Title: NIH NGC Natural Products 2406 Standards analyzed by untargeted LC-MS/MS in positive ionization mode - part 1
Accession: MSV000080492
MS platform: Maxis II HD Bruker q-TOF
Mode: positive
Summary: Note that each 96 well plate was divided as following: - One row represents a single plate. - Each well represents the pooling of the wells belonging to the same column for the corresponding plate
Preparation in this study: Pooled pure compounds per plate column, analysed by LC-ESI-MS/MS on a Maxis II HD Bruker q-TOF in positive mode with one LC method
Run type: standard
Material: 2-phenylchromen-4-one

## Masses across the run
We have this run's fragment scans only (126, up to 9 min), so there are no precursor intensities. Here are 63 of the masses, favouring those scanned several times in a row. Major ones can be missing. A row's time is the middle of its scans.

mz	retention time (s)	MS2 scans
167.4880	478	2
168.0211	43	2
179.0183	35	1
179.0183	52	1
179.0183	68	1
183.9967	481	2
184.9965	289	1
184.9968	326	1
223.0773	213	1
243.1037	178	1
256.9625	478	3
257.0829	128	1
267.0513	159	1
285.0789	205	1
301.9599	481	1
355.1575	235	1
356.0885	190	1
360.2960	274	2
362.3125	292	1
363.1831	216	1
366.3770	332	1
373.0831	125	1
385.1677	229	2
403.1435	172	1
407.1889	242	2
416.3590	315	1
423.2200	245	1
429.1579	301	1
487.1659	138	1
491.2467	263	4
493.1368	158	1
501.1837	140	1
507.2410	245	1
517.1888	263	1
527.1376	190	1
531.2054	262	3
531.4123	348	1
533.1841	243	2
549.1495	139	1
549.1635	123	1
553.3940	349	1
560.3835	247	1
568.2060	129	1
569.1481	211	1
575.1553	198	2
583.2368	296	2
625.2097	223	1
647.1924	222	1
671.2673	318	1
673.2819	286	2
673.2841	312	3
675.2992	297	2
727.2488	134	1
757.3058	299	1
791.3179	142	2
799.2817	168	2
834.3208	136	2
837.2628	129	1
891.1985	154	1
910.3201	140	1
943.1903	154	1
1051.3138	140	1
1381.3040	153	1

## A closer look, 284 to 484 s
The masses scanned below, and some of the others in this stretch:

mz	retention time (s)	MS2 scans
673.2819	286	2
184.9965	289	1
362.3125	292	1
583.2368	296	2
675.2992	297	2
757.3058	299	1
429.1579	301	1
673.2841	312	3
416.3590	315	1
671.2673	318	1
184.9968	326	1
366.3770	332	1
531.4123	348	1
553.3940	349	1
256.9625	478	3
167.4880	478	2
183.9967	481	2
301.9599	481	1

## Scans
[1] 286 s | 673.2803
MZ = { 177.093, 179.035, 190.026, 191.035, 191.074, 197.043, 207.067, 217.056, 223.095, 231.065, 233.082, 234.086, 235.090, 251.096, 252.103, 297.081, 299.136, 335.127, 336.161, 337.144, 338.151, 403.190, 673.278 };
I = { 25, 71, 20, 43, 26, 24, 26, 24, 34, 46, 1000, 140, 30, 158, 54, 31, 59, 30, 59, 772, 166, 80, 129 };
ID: Best ion formula, uncertain: C42H41O8+. Estimated probability 0.79.
Fragment ions: 179.035 C9H7O4+; 191.035 C10H7O4+; 231.065 C13H11O4+; 233.082 C13H13O4+; 337.144 C21H21O4+; 403.190 C26H27O4+; 673.278 precursor

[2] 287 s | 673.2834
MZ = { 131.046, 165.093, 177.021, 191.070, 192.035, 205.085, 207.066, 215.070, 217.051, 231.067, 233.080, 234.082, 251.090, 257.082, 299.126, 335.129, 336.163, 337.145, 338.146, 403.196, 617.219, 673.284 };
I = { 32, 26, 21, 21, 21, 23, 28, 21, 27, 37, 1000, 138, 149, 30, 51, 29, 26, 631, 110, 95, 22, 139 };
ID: Best ion formula, uncertain: C42H41O8+. Estimated probability 0.79.
Fragment ions: 233.080 C13H13O4+; 251.090 C13H15O5+; 299.126 C18H19O4+; 337.145 C21H21O4+; 673.284 precursor

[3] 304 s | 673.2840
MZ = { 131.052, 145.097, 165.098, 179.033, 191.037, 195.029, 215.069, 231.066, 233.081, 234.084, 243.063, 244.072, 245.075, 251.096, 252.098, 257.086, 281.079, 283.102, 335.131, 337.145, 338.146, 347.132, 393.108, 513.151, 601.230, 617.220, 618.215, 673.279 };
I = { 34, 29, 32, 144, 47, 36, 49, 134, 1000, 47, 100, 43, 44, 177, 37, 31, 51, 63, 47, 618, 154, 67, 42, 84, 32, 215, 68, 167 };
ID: Best ion formula, uncertain: C42H41O8+. Estimated probability 0.79.
Fragment ions: 179.033 C9H7O4+; 215.069 C13H11O3+; 231.066 C13H11O4+; 233.081 C13H13O4+; 243.063 C14H11O4+; 281.079 C17H13O4+; 335.131 C21H19O4+; 337.145 C21H21O4+; 347.132 C22H19O4+; 393.108 C26H17O4+; 513.151 C30H25O8+; 617.220 C38H33O8+; 673.279 precursor

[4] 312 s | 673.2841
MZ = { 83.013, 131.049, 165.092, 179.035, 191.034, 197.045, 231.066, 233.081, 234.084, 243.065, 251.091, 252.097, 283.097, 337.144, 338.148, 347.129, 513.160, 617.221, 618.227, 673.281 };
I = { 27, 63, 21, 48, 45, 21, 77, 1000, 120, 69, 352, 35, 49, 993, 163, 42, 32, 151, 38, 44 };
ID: Best ion formula, uncertain: C42H41O8+. Estimated probability 0.79.
Fragment ions: 131.049 C9H7O+; 179.035 C9H7O4+; 191.034 C10H7O4+; 231.066 C13H11O4+; 233.081 C13H13O4+; 243.065 C14H11O4+; 251.091 C13H15O5+; 283.097 C17H15O4+; 337.144 C21H21O4+; 347.129 C22H19O4+; 617.221 C38H33O8+; 673.281 precursor

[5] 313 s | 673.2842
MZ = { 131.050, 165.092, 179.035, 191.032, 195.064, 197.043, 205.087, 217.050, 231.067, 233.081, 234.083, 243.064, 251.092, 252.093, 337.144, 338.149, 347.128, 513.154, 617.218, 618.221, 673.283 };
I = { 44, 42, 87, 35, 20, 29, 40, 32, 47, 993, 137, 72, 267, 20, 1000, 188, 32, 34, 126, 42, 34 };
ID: Best ion formula, uncertain: C42H41O8+. Estimated probability 0.79.
Fragment ions: 131.050 C9H7O+; 165.092 C10H13O2+; 179.035 C9H7O4+; 231.067 C13H11O4+; 233.081 C13H13O4+; 243.064 C14H11O4+; 251.092 C13H15O5+; 337.144 C21H21O4+; 617.218 C38H33O8+; 673.283 precursor

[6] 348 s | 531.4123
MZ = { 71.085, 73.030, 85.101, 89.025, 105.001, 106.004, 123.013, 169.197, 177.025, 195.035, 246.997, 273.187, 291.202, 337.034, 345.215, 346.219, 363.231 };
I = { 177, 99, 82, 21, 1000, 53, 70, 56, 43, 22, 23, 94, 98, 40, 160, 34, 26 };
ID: Likely formula C30H58O5S ([M+H]+, ion C30H59O5S+). Estimated probability 0.98. Class: Carboxylic acids and derivatives.
Fragment ions: 71.085 C5H11+; 73.030 C3H5O2+; 85.101 C6H13+; 105.001 C3H5O2S+; 123.013 C3H7O3S+; 169.197 C12H25+; 291.202 C15H31O3S+
Chance of each structure for C30H58O5S [M+H]+: Didodecyl 3,3'-sulphinylbispropionate, CCCCCCCCCCCCOC(=O)CC[S+]([O-])CCC(=O)OCCCCCCCCCCCC 44%; CCCCCCCCCCCCOC(=O)CCSCCC(=O)OCCCCCCC(O)CCCCC 4%; CCCCCCCCCCCCOC(=O)CCSCC(O)C(=O)OCCCCCCCCCCCC 3%; CCCCCCCCCCCCOC(=O)CCSCCC(=O)OCCCCCCCCCCCCO (in silico) 3%; other 46%

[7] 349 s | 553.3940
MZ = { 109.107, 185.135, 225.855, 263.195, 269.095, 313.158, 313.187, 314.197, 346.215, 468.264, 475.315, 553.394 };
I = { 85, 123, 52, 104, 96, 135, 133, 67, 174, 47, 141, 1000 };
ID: Comes out with scan 6, and the two masses fit one molecule, C30H58O5S, as [M+H]+ there and [M+Na]+ here. The ion is then C30H58NaO5S+.

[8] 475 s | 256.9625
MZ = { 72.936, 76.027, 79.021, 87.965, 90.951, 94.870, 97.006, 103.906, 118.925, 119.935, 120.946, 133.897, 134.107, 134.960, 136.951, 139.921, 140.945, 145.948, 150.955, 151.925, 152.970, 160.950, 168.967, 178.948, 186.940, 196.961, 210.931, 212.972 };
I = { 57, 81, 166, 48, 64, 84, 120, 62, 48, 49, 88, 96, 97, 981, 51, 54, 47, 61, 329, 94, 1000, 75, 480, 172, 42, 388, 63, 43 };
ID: Reads as inorganic or metal-containing ion. Estimated probability 0.80.

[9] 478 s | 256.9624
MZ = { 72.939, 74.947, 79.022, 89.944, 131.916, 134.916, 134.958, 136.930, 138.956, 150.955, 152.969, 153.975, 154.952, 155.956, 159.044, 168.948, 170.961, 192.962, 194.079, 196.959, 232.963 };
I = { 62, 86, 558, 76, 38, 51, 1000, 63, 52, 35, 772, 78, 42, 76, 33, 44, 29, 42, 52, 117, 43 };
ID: Reads as inorganic or metal-containing ion. Estimated probability 0.80.

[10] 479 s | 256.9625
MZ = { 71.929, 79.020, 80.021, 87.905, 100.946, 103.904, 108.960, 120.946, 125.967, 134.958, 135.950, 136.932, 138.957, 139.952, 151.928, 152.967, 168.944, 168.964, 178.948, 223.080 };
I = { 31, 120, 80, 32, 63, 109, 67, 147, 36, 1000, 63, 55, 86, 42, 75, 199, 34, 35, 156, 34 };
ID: Reads as inorganic or metal-containing ion. This scan alone may not settle the call. Estimated probability 0.78.

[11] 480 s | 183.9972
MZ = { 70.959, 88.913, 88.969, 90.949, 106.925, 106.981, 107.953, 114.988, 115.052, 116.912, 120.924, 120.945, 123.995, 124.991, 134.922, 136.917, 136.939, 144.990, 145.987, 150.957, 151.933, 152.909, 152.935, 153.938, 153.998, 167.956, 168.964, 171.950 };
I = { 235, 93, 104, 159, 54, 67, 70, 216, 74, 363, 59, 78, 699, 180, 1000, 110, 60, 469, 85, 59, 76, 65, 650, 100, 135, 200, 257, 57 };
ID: Reads as inorganic or metal-containing ion. This scan alone may not settle the call. Estimated probability 0.78.

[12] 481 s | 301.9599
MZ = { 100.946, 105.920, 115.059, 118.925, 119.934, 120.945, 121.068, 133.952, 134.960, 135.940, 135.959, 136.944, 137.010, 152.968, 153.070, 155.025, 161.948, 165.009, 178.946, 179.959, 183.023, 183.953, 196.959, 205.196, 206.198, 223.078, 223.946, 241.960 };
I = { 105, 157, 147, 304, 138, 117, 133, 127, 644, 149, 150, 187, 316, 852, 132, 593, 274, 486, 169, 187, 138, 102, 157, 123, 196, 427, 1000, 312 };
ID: Reads as inorganic or metal-containing ion. This scan alone may not settle the call. Estimated probability 0.72.

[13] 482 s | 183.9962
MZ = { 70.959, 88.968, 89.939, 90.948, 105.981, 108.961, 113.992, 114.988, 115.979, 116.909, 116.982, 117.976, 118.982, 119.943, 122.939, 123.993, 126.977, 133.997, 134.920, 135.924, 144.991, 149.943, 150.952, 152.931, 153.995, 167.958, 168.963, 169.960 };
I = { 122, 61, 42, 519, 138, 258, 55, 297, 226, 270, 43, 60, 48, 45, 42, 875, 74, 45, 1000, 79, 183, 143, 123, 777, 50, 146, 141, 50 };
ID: Reads as inorganic or metal-containing ion. Estimated probability 0.80.

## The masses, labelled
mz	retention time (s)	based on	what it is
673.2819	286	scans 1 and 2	tentatively C42H41O8+
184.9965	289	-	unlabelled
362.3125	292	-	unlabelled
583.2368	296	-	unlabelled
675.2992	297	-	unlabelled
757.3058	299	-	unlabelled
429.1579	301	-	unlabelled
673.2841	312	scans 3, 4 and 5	tentatively C42H41O8+
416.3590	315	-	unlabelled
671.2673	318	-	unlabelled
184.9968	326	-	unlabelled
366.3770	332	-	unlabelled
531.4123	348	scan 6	probably C30H58O5S [M+H]+
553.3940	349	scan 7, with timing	probably [M+Na]+ of the molecule that gives 531.4123 (C30H58O5S)
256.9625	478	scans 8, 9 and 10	probably an inorganic or metal-containing ion
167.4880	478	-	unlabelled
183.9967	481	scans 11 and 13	probably an inorganic or metal-containing ion
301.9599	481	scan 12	probably an inorganic or metal-containing ion

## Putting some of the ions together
- At 348 s, 2 masses probably come from one molecule, C30H58O5S: 531.4123 [M+H]+ and 553.3940 [M+Na]+.